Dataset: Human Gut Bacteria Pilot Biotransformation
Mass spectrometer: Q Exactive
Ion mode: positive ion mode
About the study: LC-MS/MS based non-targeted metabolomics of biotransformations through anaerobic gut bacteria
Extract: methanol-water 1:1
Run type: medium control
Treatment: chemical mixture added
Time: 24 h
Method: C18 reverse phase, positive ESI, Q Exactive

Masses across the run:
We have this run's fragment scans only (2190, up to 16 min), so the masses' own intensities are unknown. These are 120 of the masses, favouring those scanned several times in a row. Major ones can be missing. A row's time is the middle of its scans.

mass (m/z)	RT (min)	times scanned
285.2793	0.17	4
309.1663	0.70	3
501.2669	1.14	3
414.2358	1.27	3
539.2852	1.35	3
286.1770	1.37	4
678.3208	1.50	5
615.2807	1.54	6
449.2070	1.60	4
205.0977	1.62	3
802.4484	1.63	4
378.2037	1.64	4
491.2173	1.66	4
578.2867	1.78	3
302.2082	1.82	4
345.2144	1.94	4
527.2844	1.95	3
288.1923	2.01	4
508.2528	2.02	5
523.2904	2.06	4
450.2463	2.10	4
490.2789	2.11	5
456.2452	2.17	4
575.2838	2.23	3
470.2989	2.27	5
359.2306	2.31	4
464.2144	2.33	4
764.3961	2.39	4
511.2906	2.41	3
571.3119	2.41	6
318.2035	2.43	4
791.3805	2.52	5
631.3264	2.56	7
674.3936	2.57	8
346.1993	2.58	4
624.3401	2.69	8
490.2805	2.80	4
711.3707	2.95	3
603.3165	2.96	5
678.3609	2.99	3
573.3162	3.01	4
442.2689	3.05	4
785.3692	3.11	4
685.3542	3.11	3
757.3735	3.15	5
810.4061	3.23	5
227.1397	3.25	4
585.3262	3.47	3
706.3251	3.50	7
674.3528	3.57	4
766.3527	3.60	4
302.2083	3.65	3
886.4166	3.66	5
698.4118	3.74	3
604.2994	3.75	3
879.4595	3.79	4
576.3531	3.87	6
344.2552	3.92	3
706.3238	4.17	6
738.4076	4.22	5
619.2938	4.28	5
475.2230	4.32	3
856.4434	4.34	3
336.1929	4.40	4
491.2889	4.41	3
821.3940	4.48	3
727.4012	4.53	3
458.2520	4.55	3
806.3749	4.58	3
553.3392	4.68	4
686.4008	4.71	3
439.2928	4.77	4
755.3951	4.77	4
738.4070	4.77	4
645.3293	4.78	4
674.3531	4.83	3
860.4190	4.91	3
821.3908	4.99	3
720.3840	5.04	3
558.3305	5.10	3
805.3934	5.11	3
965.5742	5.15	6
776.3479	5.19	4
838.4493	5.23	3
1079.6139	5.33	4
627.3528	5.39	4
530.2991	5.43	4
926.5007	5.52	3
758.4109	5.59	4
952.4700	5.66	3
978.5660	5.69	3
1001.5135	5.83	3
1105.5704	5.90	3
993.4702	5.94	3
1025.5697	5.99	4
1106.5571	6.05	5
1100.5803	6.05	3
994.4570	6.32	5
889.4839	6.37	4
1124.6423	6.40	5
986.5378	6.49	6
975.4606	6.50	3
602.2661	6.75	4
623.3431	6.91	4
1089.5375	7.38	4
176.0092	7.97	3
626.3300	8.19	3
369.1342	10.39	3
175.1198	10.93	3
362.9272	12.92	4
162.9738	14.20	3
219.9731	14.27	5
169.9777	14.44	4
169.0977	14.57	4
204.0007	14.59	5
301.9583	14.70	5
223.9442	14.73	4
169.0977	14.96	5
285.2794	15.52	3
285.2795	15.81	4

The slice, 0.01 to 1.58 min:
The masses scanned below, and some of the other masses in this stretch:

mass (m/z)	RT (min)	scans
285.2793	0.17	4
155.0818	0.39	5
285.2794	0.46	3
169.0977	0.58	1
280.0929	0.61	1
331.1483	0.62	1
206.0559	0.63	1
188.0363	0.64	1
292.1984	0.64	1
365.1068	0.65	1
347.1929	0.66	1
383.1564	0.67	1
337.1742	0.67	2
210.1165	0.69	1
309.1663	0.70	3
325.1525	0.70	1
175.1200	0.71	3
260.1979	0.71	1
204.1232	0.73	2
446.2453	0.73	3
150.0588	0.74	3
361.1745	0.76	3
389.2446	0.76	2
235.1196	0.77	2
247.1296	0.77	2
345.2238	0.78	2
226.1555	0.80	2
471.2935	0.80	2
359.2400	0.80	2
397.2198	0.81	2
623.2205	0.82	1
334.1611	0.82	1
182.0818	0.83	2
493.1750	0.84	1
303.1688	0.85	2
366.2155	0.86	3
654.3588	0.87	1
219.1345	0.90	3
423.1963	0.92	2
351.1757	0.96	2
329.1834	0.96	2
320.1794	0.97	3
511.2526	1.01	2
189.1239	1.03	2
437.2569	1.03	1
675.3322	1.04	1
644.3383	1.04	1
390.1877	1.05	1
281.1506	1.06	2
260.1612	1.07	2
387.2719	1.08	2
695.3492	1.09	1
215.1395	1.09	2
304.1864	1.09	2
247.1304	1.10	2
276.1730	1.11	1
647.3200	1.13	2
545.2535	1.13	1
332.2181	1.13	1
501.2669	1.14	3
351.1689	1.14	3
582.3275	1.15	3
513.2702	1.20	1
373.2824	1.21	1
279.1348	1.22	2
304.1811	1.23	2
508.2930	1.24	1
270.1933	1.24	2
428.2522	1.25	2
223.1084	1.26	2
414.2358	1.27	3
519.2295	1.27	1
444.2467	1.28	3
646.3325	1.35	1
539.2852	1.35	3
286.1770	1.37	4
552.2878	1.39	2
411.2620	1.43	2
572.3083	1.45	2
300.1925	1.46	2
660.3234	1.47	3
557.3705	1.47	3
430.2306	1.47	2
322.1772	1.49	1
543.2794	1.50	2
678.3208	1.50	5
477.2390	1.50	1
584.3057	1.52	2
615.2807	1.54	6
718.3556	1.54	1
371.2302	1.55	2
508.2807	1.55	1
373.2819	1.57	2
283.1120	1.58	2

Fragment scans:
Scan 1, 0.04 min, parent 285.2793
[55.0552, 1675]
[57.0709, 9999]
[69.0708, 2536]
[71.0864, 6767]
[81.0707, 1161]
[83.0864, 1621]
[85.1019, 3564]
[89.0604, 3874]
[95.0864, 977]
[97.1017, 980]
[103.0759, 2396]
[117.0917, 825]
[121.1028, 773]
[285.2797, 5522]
Likely stearic acid, CCCCCCCCCCCCCCCCCC(=O)O or a close isomer (C18H36O2, [M+H]+). (p = 0.83).
Possible structures for C18H36O2 [M+H]+ (probability):
  stearic acid, CCCCCCCCCCCCCCCCCC(=O)O (26%)
  ethyl hexadecanoate, CCCCCCCCCCCCCCCC(=O)OCC (6%)
  not listed (68%)
Fragment ions:
  m/z 285.2797 C18H37O2+ (precursor)
  m/z 117.0917 C6H13O2+ loss of C12H24
  m/z 103.0759 C5H11O2+ loss of C13H26
  m/z 97.1017 C7H13+ loss of C11H24O2
  m/z 95.0864 C7H11+
  m/z 85.1019 C6H13+
  m/z 83.0864 C6H11+
  m/z 81.0707 C6H9+
  m/z 71.0864 C5H11+
  m/z 69.0708 C5H9+
  m/z 57.0709 C4H9+
  m/z 55.0552 C4H7+

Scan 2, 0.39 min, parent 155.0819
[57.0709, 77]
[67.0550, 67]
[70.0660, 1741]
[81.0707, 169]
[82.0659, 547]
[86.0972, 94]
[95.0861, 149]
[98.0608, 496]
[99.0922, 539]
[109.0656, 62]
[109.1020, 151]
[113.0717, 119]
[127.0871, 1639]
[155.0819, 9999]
Likely Cyclo-prolylglycine, O=C1NCC(=O)N2CCCC12 or a close isomer (C7H10N2O2, [M+H]+). (p = 0.75).
Possible structures for C7H10N2O2 [M+H]+ (probability):
  Cyclo-prolylglycine, O=C1NCC(=O)N2CCCC12 (46%)
  not listed (54%)
Fragment ions:
  m/z 155.0819 C7H11N2O2+ (precursor)
  m/z 127.0871 C6H11N2O+ loss of CO
  m/z 113.0717 C5H9N2O+ loss of C2H2O
  m/z 99.0922 C5H11N2+ loss of C2O2
  m/z 98.0608 C5H8NO+ loss of C2H3NO
  m/z 82.0659 C5H8N+ loss of C2H3NO2
  m/z 81.0707 C6H9+ loss of CH2N2O2
  m/z 70.0660 C4H8N+ loss of C3H3NO2
  m/z 57.0709 C4H9+ loss of C3H2N2O2

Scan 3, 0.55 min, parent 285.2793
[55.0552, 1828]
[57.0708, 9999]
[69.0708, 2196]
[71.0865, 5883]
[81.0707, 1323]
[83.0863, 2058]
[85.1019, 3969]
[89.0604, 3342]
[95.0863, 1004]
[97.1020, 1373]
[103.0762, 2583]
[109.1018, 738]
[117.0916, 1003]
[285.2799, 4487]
Likely stearic acid, CCCCCCCCCCCCCCCCCC(=O)O or a close isomer (C18H36O2, [M+H]+). (p = 0.83).
Possible structures for C18H36O2 [M+H]+ (probability):
  stearic acid, CCCCCCCCCCCCCCCCCC(=O)O (26%)
  ethyl hexadecanoate, CCCCCCCCCCCCCCCC(=O)OCC (6%)
  not listed (68%)
Fragment ions:
  m/z 285.2799 C18H37O2+ (precursor)
  m/z 117.0916 C6H13O2+ loss of C12H24
  m/z 109.1018 C8H13+
  m/z 103.0762 C5H11O2+ loss of C13H26
  m/z 97.1020 C7H13+ loss of C11H24O2
  m/z 95.0863 C7H11+
  m/z 85.1019 C6H13+
  m/z 83.0863 C6H11+
  m/z 81.0707 C6H9+
  m/z 71.0865 C5H11+
  m/z 69.0708 C5H9+
  m/z 57.0708 C4H9+
  m/z 55.0552 C4H7+

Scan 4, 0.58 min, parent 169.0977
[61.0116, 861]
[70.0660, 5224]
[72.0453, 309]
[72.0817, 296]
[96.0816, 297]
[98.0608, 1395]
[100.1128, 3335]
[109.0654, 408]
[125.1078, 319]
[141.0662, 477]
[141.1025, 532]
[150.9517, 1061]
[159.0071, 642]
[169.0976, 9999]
Tentatively Cyclo(-Ala-Pro), CC1N=C(O)C2CCCN2C1=O (C8H12N2O2, [M+H]+). (p = 0.63).
Possible structures for C8H12N2O2 [M+H]+ (probability):
  Cyclo(-Ala-Pro), CC1N=C(O)C2CCCN2C1=O (63%)
  N-prop-2-enoylpyrrolidine-2-carboxamide, C=CC(=O)NC(=O)C1CCCN1 (6%)
  not listed (31%)
Fragment ions:
  m/z 169.0976 C8H13N2O2+ (precursor)
  m/z 141.1025 C7H13N2O+ loss of CO
  m/z 141.0662 C6H9N2O2+ loss of C2H4
  m/z 125.1078 C7H13N2+ loss of CO2
  m/z 109.0654 C7H9O+ loss of CH4N2O
  m/z 98.0608 C5H8NO+ loss of C3H5NO
  m/z 96.0816 C6H10N+ loss of C2H3NO2
  m/z 72.0817 C4H10N+ loss of C4H3NO2
  m/z 72.0453 C3H6NO+ loss of C5H7NO
  m/z 70.0660 C4H8N+ loss of C4H5NO2

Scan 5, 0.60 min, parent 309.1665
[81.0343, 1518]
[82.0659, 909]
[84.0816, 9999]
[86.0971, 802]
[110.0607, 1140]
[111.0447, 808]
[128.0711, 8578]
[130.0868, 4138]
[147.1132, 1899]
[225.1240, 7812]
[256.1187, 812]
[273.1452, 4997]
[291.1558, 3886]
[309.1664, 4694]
[M+H]+, C12H24N2O7, C(CCCNCC(=O)C(O)C(O)C(O)CO)C(N)C(=O)O, fructosyl-lysine [level 2].
Fragment ions:
  m/z 309.1664 C12H25N2O7+ (precursor)
  m/z 291.1558 C12H23N2O6+ loss of H2O
  m/z 273.1452 C12H21N2O5+ loss of 2 H2O
  m/z 256.1187 C12H18NO5+ loss of 2 H2O + NH3
  m/z 225.1240 C11H17N2O3+
  m/z 147.1132 C6H15N2O2+ (*NCCCCC(N)C(=O)O)
  m/z 130.0868 C6H12NO2+ (*CCCCC(N)C(=O)O)
  m/z 128.0711 C6H10NO2+ loss of C6H15NO5
  m/z 111.0447 C6H7O2+
  m/z 110.0607 C6H8NO+
  m/z 86.0971 C5H12N+
  m/z 84.0816 C5H10N+
  m/z 82.0659 C5H8N+
  m/z 81.0343 C5H5O+

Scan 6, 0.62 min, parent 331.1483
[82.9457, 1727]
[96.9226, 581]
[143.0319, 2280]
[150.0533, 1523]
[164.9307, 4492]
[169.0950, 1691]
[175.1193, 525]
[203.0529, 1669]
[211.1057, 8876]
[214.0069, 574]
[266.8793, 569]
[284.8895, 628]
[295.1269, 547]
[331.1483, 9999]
Appears at about the same time as scan 5, and together they fit one molecule, C12H24N2O7, as [M+H]+ there and [M+Na]+ here. The ion is then C12H24N2NaO7+.
Fragment ions:
  m/z 331.1483 C12H24N2NaO7+ (precursor)
  m/z 211.1057 C8H16N2NaO3+ loss of C4H8O4
  m/z 203.0529 C6H12NaO6+ loss of C6H12N2O
  m/z 169.0950 C6H14N2NaO2+ loss of C6H10O5
  m/z 150.0533 C6H9NNaO2+ loss of C6H15NO5
  m/z 143.0319 C4H8NaO4+ loss of C8H16N2O3

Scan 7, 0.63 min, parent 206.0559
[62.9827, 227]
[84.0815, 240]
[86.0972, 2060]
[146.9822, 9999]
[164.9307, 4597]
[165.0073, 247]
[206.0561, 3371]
Tentatively Phosphocholine, C[N+](C)(C)CCOP(=O)([O-])O (C5H14NO4P, [M+Na]+). (p = 0.67).
Possible structures for C5H14NO4P [M+Na]+ (probability):
  Phosphocholine, C[N+](C)(C)CCOP(=O)([O-])O (67%)
  not listed (33%)
Fragment ions:
  m/z 206.0561 C5H14NNaO4P+ (precursor)
  m/z 146.9822 C2H5NaO4P+ loss of C3H9N
  m/z 86.0972 C5H12N+ loss of H2NaO4P

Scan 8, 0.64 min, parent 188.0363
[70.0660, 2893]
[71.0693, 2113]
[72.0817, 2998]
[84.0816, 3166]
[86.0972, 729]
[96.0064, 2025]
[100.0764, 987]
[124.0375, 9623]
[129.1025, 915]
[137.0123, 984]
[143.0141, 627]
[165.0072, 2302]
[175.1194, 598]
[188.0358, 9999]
Likely Methionine sulfoxide, C[S+]([O-])CCC(N)C(=O)O (C5H11NO3S, [M+Na]+). (p = 0.75).
Possible structures for C5H11NO3S [M+Na]+ (probability):
  Methionine sulfoxide, C[S+]([O-])CCC(N)C(=O)O (75%)
  not listed (25%)
Fragment ions:
  m/z 188.0358 C5H11NNaO3S+ (precursor)
  m/z 143.0141 C4H8NaO2S+ loss of CH3NO
  m/z 124.0375 C4H7NNaO2+ loss of CH4OS
  m/z 100.0764 C5H10NO+ loss of HNaO2S
  m/z 96.0064 C2H3NNaO2+ loss of C3H8OS
  m/z 84.0816 C5H10N+ loss of HNaO3S
  m/z 72.0817 C4H10N+ loss of CHNaO3S
  m/z 70.0660 C4H8N+ loss of CH3NaO3S

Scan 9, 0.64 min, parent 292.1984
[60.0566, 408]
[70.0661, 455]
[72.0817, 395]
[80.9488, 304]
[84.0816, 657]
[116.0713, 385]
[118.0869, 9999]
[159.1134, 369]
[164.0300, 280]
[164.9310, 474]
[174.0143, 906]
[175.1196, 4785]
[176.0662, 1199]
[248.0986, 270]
Small ions: 118.0869 C5H12NO2+, 84.0816 C5H10N+.

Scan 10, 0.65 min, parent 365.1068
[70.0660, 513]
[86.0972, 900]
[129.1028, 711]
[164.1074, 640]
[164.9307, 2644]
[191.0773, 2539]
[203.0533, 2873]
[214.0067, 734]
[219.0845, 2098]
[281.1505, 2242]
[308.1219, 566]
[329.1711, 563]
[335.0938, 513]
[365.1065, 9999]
Mass differences fit C6H10O5 to 203.0533. Small ions: 164.1074 C10H14NO+, 129.1028 C6H13N2O+, 86.0972 C5H12N+.

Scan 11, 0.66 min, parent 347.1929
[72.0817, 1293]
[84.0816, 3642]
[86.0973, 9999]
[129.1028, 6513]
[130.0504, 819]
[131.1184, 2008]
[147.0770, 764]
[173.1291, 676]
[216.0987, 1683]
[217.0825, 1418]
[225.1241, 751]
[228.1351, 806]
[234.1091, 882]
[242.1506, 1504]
[M+H]+ of C14H26N4O6; a weak lead is Ile-Gln-Ser, CCC(C)C(N)C(=O)NC(CCC(N)=O)C(=O)NC(CO)C(=O)O or something close to it. (p = 0.51).
Possible structures for C14H26N4O6 [M+H]+ (probability):
  Ile-Gln-Ser, CCC(C)C(N)C(=O)NC(CCC(N)=O)C(=O)NC(CO)C(=O)O (20%)
  Leu-Gln-Ser, CC(C)CC(N)C(=O)NC(CCC(N)=O)C(=O)NC(CO)C(=O)O (12%)
  not listed (68%)
Fragment ions:
  m/z 242.1506 C11H20N3O3+ loss of C3H7NO3
  m/z 234.1091 C8H16N3O5+ loss of C6H11NO
  m/z 228.1351 C10H18N3O3+ loss of C4H9NO3
  m/z 225.1241 C11H17N2O3+ loss of C3H10N2O3
  m/z 217.0825 C8H13N2O5+ loss of C6H14N2O
  m/z 216.0987 C8H14N3O4+ loss of C6H13NO2
  m/z 173.1291 C8H17N2O2+ loss of C6H10N2O4
  m/z 147.0770 C5H11N2O3+
  m/z 131.1184 C6H15N2O+
  m/z 130.0504 C5H8NO3+
  m/z 129.1028 C6H13N2O+
  m/z 86.0973 C5H12N+
  m/z 84.0816 C5H10N+
  m/z 72.0817 C4H10N+

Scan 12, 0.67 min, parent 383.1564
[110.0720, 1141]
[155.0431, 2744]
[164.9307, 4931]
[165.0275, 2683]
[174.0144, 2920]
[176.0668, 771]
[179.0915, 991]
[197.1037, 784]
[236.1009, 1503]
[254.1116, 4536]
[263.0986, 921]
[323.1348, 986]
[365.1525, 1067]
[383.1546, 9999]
Tentative composition C14H24N4NaO7+. A better scan would help confirm this. (p = 0.65).
Fragment ions:
  m/z 383.1546 C14H24N4NaO7+ (precursor)
  m/z 323.1348 C12H20N4NaO5+ loss of C2H4O2
  m/z 254.1116 C9H17N3NaO4+ loss of C5H7NO3
  m/z 236.1009 C9H15N3NaO3+ loss of C5H9NO4
  m/z 197.1037 C8H13N4O2+ loss of C6H11NaO5
  m/z 176.0668 C5H10N3O4+
  m/z 165.0275 C5H6N2NaO3+
  m/z 155.0431 C4H8N2NaO3+
  m/z 110.0720 C5H8N3+

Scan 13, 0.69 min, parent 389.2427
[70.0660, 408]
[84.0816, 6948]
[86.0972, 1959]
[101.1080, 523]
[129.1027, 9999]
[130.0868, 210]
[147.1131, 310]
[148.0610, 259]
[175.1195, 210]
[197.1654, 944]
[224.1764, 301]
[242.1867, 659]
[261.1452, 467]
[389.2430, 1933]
Small ions: 129.1027 C6H13N2O+, 101.1080 C5H13N2+, 86.0972 C5H12N+, 84.0816 C5H10N+.

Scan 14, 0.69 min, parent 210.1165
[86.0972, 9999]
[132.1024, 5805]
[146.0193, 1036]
Ranked ion formulas (unconfirmed): C8H20NO3S+ 0.69. Under C8H20NO3S+: assigned product ions: 132.1024 C6H14NO2+, 86.0972 C5H12N+.

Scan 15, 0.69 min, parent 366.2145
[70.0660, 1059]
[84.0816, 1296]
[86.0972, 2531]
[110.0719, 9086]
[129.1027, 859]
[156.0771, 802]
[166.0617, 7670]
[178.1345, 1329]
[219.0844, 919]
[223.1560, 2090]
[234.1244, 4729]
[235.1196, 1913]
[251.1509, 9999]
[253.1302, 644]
[M+H]+ of C17H27N5O4; a weak lead is CC(C)CC(N)C(=O)NC(Cc1cnc[nH]1)C(=O)N1CCCC1C(=O)O or something close to it. (p = 0.53).
Possible structures for C17H27N5O4 [M+H]+ (probability):
  CC(C)CC(N)C(=O)NC(Cc1cnc[nH]1)C(=O)N1CCCC1C(=O)O (39%)
  CCC(C)C(N)C(=O)NC(Cc1cnc[nH]1)C(=O)N1CCCC1C(=O)O (17%)
  not listed (44%)
Fragment ions:
  m/z 253.1302 C11H17N4O3+ loss of C6H11NO
  m/z 251.1509 C12H19N4O2+ loss of C5H9NO2
  m/z 235.1196 C11H15N4O2+ loss of C6H13NO2
  m/z 234.1244 C12H16N3O2+ loss of C5H12N2O2
  m/z 223.1560 C11H19N4O+ loss of C6H9NO3
  m/z 178.1345 C10H16N3+ loss of C7H12N2O4
  m/z 166.0617 C7H8N3O2+
  m/z 156.0771 C6H10N3O2+
  m/z 129.1027 C6H13N2O+
  m/z 110.0719 C5H8N3+
  m/z 86.0972 C5H12N+
  m/z 84.0816 C5H10N+
  m/z 70.0660 C4H8N+

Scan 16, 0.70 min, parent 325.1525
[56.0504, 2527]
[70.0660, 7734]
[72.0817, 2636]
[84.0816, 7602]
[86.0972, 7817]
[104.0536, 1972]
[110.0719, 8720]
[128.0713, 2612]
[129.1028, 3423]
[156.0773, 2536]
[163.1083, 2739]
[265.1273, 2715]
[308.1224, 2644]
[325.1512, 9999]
Small ions: 163.1083 C6H15N2O3+, 156.0773 C6H10N3O2+, 129.1028 C6H13N2O+, 128.0713 C6H10NO2+, 110.0719 C5H8N3+, 86.0972 C5H12N+, 84.0816 C5H10N+.

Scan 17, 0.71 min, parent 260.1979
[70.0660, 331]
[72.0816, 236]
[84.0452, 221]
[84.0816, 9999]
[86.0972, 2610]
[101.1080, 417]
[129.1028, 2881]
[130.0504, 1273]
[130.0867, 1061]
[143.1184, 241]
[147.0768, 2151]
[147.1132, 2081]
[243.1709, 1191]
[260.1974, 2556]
[M+H]+ of C12H25N3O3; a weak lead is H-Lys-Leu-OH, CC(C)CC(NC(=O)C(N)CCCCN)C(=O)O or something close to it. (p = 0.56).
Fragment ions:
  m/z 260.1974 C12H26N3O3+ (precursor)
  m/z 243.1709 C12H23N2O3+ loss of NH3
  m/z 147.1132 C6H15N2O2+ loss of C6H11NO
  m/z 147.0768 C5H11N2O3+ loss of C7H15N
  m/z 130.0867 C6H12NO2+ loss of C6H14N2O
  m/z 130.0504 C5H8NO3+ loss of C7H18N2
  m/z 129.1028 C6H13N2O+ loss of C6H13NO2
  m/z 101.1080 C5H13N2+ loss of C7H13NO3
  m/z 86.0972 C5H12N+ loss of C7H14N2O3
  m/z 84.0816 C5H10N+ loss of C7H16N2O3

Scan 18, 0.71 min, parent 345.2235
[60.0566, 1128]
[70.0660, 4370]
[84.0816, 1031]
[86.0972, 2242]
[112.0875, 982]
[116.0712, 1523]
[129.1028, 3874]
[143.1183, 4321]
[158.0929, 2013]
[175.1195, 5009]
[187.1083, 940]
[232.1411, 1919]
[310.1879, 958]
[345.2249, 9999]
Small ions: 158.0929 C6H12N3O2+, 143.1183 C7H15N2O+, 129.1028 C6H13N2O+, 116.0712 C5H10NO2+, 112.0875 C5H10N3+, 86.0972 C5H12N+, 84.0816 C5H10N+.

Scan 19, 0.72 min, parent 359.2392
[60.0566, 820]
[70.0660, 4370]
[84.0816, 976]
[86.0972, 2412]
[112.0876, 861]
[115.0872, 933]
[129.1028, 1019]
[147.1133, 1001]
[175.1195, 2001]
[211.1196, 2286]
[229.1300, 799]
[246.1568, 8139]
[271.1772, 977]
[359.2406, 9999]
Small ions: 147.1133 C6H15N2O2+, 129.1028 C6H13N2O+, 115.0872 C5H11N2O+, 112.0876 C5H10N3+, 86.0972 C5H12N+, 84.0816 C5H10N+.

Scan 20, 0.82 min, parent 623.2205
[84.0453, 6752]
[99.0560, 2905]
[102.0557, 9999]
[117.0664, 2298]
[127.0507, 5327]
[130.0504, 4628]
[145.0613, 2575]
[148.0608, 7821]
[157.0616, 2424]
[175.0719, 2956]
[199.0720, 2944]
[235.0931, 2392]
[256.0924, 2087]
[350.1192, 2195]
Small ions: 157.0616 C6H9N2O3+, 148.0608 C5H10NO4+, 145.0613 C5H9N2O3+, 130.0504 C5H8NO3+, 127.0507 C5H7N2O2+, 117.0664 C4H9N2O2+, 102.0557 C4H8NO2+, 99.0560 C4H7N2O+, 84.0453 C4H6NO+.

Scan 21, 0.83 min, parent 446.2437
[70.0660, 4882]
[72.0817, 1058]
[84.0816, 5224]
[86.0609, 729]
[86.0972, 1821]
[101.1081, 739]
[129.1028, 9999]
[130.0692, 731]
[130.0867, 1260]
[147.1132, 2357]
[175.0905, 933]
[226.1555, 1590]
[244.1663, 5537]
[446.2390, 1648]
C19H36N5O5S+; most likely C19H35N5O5S as [M+H]+. No structure assigned. (p = 0.81).
Possible structures for C19H35N5O5S [M+H]+ (probability):
  CSCCC(N)C(=O)NC(C)C(=O)N1CCCC1C(=O)NC(CCCCN)C(=O)O (in silico) (7%)
  CSCCC(NC(=O)C(C)N)C(=O)N1CCCC1C(=O)NC(CCCCN)C(=O)O (in silico) (3%)
  not listed (90%)
Fragment ions:
  m/z 244.1663 C11H22N3O3+
  m/z 226.1555 C11H20N3O2+
  m/z 175.0905 C7H15N2OS+
  m/z 147.1132 C6H15N2O2+
  m/z 130.0867 C6H12NO2+
  m/z 130.0692 C6H12NS+
  m/z 129.1028 C6H13N2O+
  m/z 101.1081 C5H13N2+
  m/z 86.0972 C5H12N+
  m/z 86.0609 C4H8NO+
  m/z 84.0816 C5H10N+
  m/z 72.0817 C4H10N+
  m/z 70.0660 C4H8N+

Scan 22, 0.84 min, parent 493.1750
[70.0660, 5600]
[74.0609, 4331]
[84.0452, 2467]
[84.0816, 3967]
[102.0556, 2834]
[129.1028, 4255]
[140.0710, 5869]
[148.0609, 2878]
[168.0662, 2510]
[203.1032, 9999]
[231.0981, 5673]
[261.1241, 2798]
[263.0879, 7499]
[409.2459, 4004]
Small ions: 168.0662 C8H10NO3+, 148.0609 C5H10NO4+, 140.0710 C7H10NO2+, 129.1028 C6H13N2O+, 102.0556 C4H8NO2+, 84.0816 C5H10N+, 84.0452 C4H6NO+. Ranked ion formulas (unconfirmed): C23H30N2O8P+ 0.09.

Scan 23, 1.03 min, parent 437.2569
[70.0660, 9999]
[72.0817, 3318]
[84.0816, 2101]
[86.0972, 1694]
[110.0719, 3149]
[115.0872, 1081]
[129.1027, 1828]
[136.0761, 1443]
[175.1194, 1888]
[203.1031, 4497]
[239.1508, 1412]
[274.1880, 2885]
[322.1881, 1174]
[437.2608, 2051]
Small ions: 136.0761 C8H10NO+, 129.1027 C6H13N2O+, 115.0872 C5H11N2O+, 110.0719 C5H8N3+, 86.0972 C5H12N+, 84.0816 C5H10N+.

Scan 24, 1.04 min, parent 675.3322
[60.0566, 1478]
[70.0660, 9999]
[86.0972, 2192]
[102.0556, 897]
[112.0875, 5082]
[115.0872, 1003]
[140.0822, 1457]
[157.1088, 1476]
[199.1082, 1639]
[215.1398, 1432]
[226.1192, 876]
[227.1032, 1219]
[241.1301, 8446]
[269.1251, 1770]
[M+H]+ of C27H46N8O12; a weak lead is CC(C)CC(NC(=O)C(CCC(=O)O)NC(=O)C(N)CCCN=C(N)N)C(=O)NC(CCC(=O)O)C(=O)NC(CCC(=O)O)C(=O)O or something close to it. (p = 0.50). Class: Polypeptides.
Fragment ions:
  m/z 227.1032 C10H15N2O4+
  m/z 226.1192 C10H16N3O3+
  m/z 215.1398 C10H19N2O3+
  m/z 199.1082 C9H15N2O3+
  m/z 157.1088 C6H13N4O+
  m/z 140.0822 C6H10N3O+
  m/z 115.0872 C5H11N2O+
  m/z 112.0875 C5H10N3+
  m/z 102.0556 C4H8NO2+
  m/z 86.0972 C5H12N+
  m/z 70.0660 C4H8N+

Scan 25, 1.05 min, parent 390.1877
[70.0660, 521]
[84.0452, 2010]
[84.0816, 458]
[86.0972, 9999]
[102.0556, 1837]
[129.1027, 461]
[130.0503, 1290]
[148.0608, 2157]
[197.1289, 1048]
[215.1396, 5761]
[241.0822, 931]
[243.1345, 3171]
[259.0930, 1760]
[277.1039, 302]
[M+H]+ of C16H27N3O8; a weak lead is Leu-Glu-Glu, CC(C)CC(N)C(=O)NC(CCC(=O)O)C(=O)NC(CCC(=O)O)C(=O)O or something close to it. (p = 0.52).
Possible structures for C16H27N3O8 [M+H]+ (probability):
  Leu-Glu-Glu, CC(C)CC(N)C(=O)NC(CCC(=O)O)C(=O)NC(CCC(=O)O)C(=O)O (40%)
  Ile-Glu-Glu, CCC(C)C(N)C(=O)NC(CCC(=O)O)C(=O)NC(CCC(=O)O)C(=O)O (6%)
  not listed (54%)
Fragment ions:
  m/z 259.0930 C10H15N2O6+ loss of C6H13NO2
  m/z 243.1345 C11H19N2O4+ loss of C5H9NO4
  m/z 241.0822 C10H13N2O5+ loss of C6H15NO3
  m/z 215.1396 C10H19N2O3+ loss of C6H9NO5
  m/z 197.1289 C10H17N2O2+ loss of C6H11NO6
  m/z 148.0608 C5H10NO4+
  m/z 130.0503 C5H8NO3+
  m/z 129.1027 C6H13N2O+
  m/z 102.0556 C4H8NO2+
  m/z 86.0972 C5H12N+
  m/z 84.0816 C5H10N+
  m/z 84.0452 C4H6NO+
  m/z 70.0660 C4H8N+

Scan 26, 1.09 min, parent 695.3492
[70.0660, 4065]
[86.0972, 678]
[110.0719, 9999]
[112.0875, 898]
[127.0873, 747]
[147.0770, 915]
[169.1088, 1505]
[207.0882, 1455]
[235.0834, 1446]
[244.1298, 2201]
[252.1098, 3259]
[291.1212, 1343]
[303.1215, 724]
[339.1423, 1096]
C29H47N10O10+; most likely C29H46N10O10 as [M+H]+. No structure assigned. (p = 0.72).
Fragment ions:
  m/z 339.1423 C13H19N6O5+
  m/z 303.1215 C13H15N6O3+
  m/z 291.1212 C12H15N6O3+
  m/z 252.1098 C10H14N5O3+
  m/z 244.1298 C10H18N3O4+
  m/z 235.0834 C10H11N4O3+
  m/z 207.0882 C9H11N4O2+
  m/z 169.1088 C7H13N4O+
  m/z 147.0770 C5H11N2O3+
  m/z 127.0873 C6H11N2O+
  m/z 112.0875 C5H10N3+
  m/z 110.0719 C5H8N3+
  m/z 86.0972 C5H12N+
  m/z 70.0660 C4H8N+

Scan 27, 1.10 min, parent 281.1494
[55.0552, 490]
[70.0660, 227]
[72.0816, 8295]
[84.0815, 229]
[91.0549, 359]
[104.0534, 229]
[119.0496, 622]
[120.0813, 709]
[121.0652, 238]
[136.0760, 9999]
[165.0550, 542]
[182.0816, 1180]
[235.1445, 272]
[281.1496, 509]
[M+H]+ of C14H20N2O4; a weak lead is Val-Tyr, CC(C)C(N)C(=O)NC(Cc1ccc(O)cc1)C(=O)O or something close to it. (p = 0.69).
Possible structures for C14H20N2O4 [M+H]+ (probability):
  Val-Tyr, CC(C)C(N)C(=O)NC(Cc1ccc(O)cc1)C(=O)O (22%)
  Tyrosyl-Valine, CC(C)C(NC(=O)C(N)Cc1ccc(O)cc1)C(=O)O (5%)
  not listed (73%)
Fragment ions:
  m/z 281.1496 C14H21N2O4+ (precursor)
  m/z 182.0816 C9H12NO3+ loss of C5H9NO
  m/z 165.0550 C9H9O3+ loss of C5H12N2O
  m/z 136.0760 C8H10NO+ loss of C6H11NO3
  m/z 120.0813 C8H10N+ loss of C6H11NO4
  m/z 119.0496 C8H7O+ loss of C6H14N2O3
  m/z 72.0816 C4H10N+
  m/z 55.0552 C4H7+

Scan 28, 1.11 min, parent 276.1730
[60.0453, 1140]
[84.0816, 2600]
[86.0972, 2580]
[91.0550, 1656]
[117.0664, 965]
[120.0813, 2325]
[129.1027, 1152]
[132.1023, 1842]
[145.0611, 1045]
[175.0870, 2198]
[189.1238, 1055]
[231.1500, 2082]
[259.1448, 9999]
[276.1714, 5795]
Tentative composition C15H22N3O2+. (p = 0.79).
Fragment ions:
  m/z 276.1714 C15H22N3O2+ (precursor)
  m/z 259.1448 C15H19N2O2+ loss of NH3
  m/z 231.1500 C14H19N2O+ loss of CH3NO
  m/z 175.0870 C10H11N2O+ loss of C5H11NO
  m/z 132.1023 C6H14NO2+ loss of C9H8N2
  m/z 129.1027 C6H13N2O+ loss of C9H9NO
  m/z 120.0813 C8H10N+ loss of C7H12N2O2
  m/z 117.0664 C4H9N2O2+ loss of C11H13N
  m/z 91.0550 C7H7+ loss of C8H15N3O2
  m/z 86.0972 C5H12N+ loss of C10H10N2O2
  m/z 84.0816 C5H10N+ loss of C10H12N2O2
  m/z 60.0453 C2H6NO+

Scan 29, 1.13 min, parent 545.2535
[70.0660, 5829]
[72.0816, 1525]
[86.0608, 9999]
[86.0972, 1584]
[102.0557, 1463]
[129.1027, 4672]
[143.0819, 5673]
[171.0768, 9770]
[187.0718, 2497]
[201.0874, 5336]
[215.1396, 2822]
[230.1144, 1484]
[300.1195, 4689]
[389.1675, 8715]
Small ions: 171.0768 C7H11N2O3+, 143.0819 C6H11N2O2+, 129.1027 C6H13N2O+, 102.0557 C4H8NO2+, 86.0972 C5H12N+, 86.0608 C4H8NO+, 72.0816 C4H10N+.

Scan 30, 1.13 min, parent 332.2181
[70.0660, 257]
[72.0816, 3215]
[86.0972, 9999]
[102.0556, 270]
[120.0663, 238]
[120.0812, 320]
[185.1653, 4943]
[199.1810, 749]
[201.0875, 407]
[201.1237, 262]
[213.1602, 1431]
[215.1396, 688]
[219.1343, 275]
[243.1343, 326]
C15H30N3O5+; most likely C15H29N3O5 as [M+H]+. No structure assigned. (p = 0.98).
Possible structures for C15H29N3O5 [M+H]+ (probability):
  Ile-Ile-Ser, CCC(C)C(N)C(=O)NC(C(=O)NC(CO)C(=O)O)C(C)CC (9%)
  Ile-Leu-Ser, CCC(C)C(N)C(=O)NC(CC(C)C)C(=O)NC(CO)C(=O)O (8%)
  Leu-Ile-Ser, CCC(C)C(NC(=O)C(N)CC(C)C)C(=O)NC(CO)C(=O)O (7%)
  Leu-Leu-Ser, CC(C)CC(N)C(=O)NC(CC(C)C)C(=O)NC(CO)C(=O)O (5%)
  not listed (71%)
Fragment ions:
  m/z 215.1396 C10H19N2O3+ loss of C5H11NO2
  m/z 213.1602 C11H21N2O2+ loss of C4H9NO3
  m/z 201.0875 C8H13N2O4+ loss of C7H17NO
  m/z 199.1810 C11H23N2O+ loss of C4H7NO4
  m/z 185.1653 C10H21N2O+ loss of C5H9NO4
  m/z 86.0972 C5H12N+
  m/z 72.0816 C4H10N+

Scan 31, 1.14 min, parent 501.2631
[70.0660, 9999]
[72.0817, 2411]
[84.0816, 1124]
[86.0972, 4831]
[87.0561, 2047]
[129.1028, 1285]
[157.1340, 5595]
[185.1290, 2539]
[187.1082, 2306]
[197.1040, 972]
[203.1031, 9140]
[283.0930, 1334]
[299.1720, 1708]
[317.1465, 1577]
Small ions: 157.1340 C8H17N2O+, 129.1028 C6H13N2O+, 87.0561 C3H7N2O+, 86.0972 C5H12N+, 84.0816 C5H10N+.

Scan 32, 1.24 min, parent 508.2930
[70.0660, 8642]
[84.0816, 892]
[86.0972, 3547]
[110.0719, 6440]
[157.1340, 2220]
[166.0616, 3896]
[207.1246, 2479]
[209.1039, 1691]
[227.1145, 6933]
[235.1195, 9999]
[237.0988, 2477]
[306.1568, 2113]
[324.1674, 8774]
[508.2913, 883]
Small ions: 157.1340 C8H17N2O+, 110.0719 C5H8N3+, 86.0972 C5H12N+, 84.0816 C5H10N+.

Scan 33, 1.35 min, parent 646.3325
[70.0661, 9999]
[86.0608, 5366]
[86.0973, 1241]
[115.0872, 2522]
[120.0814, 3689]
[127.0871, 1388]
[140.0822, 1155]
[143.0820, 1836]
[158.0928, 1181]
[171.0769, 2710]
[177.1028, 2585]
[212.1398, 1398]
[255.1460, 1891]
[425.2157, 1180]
Small ions: 171.0769 C7H11N2O3+, 158.0928 C6H12N3O2+, 143.0820 C6H11N2O2+, 140.0822 C6H10N3O+, 127.0871 C6H11N2O+, 120.0814 C8H10N+, 115.0872 C5H11N2O+, 86.0973 C5H12N+, 86.0608 C4H8NO+.

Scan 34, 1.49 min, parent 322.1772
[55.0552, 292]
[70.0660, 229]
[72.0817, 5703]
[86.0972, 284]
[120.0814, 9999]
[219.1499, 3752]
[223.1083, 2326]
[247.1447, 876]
Likely Val-Phe-Gly, CC(C)C(N)C(=O)NC(Cc1ccccc1)C(=O)NCC(=O)O or a close isomer (C16H23N3O4, [M+H]+). (p = 0.73).
Fragment ions:
  m/z 247.1447 C14H19N2O2+ loss of C2H5NO2
  m/z 223.1083 C11H15N2O3+ loss of C5H9NO
  m/z 219.1499 C13H19N2O+ loss of C3H5NO3
  m/z 120.0814 C8H10N+
  m/z 72.0817 C4H10N+

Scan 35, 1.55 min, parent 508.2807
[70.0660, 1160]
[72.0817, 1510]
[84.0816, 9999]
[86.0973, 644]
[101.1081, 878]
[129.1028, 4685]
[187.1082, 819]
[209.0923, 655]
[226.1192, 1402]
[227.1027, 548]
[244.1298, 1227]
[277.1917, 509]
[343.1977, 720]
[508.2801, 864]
Small ions: 129.1028 C6H13N2O+, 101.1081 C5H13N2+, 86.0973 C5H12N+, 84.0816 C5H10N+.

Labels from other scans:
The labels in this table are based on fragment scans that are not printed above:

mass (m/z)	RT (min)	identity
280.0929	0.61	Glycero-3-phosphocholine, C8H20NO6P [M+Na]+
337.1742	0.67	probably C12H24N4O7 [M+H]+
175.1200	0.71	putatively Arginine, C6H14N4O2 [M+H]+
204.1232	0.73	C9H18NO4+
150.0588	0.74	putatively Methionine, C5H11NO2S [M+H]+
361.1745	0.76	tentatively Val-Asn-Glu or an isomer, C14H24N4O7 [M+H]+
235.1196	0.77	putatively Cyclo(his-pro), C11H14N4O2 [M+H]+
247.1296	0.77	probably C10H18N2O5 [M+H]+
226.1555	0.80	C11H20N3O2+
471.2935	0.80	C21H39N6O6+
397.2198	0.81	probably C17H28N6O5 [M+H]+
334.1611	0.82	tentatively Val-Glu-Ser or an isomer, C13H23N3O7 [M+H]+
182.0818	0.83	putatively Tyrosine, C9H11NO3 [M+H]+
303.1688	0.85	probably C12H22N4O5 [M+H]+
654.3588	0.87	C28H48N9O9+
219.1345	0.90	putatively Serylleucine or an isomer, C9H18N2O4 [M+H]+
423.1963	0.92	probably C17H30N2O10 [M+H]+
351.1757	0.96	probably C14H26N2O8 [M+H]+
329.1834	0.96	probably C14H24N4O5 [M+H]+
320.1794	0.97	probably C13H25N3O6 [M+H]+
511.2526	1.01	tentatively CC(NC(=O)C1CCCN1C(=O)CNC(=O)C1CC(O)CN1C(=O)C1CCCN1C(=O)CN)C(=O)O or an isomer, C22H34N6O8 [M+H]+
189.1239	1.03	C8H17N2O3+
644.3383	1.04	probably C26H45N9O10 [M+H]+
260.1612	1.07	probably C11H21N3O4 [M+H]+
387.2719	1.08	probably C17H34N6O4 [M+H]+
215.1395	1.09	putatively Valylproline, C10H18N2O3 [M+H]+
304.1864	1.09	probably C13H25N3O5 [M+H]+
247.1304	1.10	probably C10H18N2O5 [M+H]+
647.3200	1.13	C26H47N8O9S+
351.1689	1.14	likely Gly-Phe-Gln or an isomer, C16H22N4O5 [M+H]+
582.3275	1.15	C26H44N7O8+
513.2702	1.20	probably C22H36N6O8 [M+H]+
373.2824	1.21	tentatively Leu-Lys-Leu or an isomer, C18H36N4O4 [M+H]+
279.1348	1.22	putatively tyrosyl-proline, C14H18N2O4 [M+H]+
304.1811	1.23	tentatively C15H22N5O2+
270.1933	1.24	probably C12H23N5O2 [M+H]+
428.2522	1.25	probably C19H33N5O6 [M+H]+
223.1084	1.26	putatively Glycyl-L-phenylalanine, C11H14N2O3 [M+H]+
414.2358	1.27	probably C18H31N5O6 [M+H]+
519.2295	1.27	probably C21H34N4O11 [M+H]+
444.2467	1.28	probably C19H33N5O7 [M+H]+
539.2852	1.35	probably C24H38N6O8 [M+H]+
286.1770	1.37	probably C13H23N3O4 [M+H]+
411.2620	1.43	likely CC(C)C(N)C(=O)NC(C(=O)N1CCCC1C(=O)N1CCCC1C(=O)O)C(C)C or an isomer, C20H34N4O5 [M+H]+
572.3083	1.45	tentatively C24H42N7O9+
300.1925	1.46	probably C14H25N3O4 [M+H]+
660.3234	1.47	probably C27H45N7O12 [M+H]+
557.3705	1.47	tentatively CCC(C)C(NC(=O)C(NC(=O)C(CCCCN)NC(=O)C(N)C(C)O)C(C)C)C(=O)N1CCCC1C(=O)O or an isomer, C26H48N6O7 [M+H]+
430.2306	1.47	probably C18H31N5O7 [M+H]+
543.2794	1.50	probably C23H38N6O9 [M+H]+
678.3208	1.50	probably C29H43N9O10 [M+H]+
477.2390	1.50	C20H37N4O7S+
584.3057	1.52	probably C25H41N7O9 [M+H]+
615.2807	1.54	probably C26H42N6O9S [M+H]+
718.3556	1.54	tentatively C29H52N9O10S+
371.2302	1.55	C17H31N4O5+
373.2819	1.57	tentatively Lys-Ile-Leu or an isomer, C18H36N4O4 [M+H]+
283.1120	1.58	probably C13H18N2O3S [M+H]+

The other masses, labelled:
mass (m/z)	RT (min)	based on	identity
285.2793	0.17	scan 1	likely stearic acid or an isomer, C18H36O2 [M+H]+
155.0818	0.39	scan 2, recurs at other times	likely Cyclo-prolylglycine or an isomer, C7H10N2O2 [M+H]+ (perhaps background, or a peak's tail)
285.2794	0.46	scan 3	likely stearic acid or an isomer, C18H36O2 [M+H]+
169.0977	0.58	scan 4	tentatively Cyclo(-Ala-Pro), C8H12N2O2 [M+H]+
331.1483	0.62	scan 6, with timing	probably [M+Na]+ of the molecule that gives 309.1663 (putatively fructosyl-lysine)
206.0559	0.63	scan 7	tentatively Phosphocholine, C5H14NO4P [M+Na]+
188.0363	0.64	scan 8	likely Methionine sulfoxide, C5H11NO3S [M+Na]+
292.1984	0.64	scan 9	unknown
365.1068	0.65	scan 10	unknown
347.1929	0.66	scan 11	tentatively Ile-Gln-Ser or an isomer, C14H26N4O6 [M+H]+
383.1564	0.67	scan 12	tentatively C14H24N4NaO7+
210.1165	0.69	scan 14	unknown
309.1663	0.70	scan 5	putatively fructosyl-lysine, C12H24N2O7 [M+H]+
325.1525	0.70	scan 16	unknown
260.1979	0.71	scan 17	tentatively H-Lys-Leu-OH or an isomer, C12H25N3O3 [M+H]+
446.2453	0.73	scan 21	probably C19H35N5O5S [M+H]+
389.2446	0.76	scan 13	unknown
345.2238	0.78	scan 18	unknown
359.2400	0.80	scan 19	unknown
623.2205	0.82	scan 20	unknown
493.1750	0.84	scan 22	unknown
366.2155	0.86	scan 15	tentatively CC(C)CC(N)C(=O)NC(Cc1cnc[nH]1)C(=O)N1CCCC1C(=O)O or an isomer, C17H27N5O4 [M+H]+
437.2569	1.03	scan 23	unknown
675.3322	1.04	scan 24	tentatively CC(C)CC(NC(=O)C(CCC(=O)O)NC(=O)C(N)CCCN=C(N)N)C(=O)NC(CCC(=O)O)C(=O)NC(CCC(=O)O)C(=O)O or an isomer, C27H46N8O12 [M+H]+
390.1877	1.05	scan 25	tentatively Leu-Glu-Glu or an isomer, C16H27N3O8 [M+H]+
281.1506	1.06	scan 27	tentatively Val-Tyr or an isomer, C14H20N2O4 [M+H]+
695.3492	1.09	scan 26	probably C29H46N10O10 [M+H]+
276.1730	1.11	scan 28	tentatively C15H22N3O2+
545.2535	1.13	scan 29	unknown
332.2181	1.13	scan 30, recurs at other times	probably C15H29N3O5 [M+H]+ (perhaps background, or a peak's tail)
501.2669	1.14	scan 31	unknown
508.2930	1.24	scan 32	unknown
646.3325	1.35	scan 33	unknown
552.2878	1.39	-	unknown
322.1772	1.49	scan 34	likely Val-Phe-Gly or an isomer, C16H23N3O4 [M+H]+
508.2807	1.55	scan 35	unknown

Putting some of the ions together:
- At 0.70 min, 2 masses probably come from one molecule, putatively fructosyl-lysine (C12H24N2O7): 309.1663 [M+H]+ and 331.1483 [M+Na]+.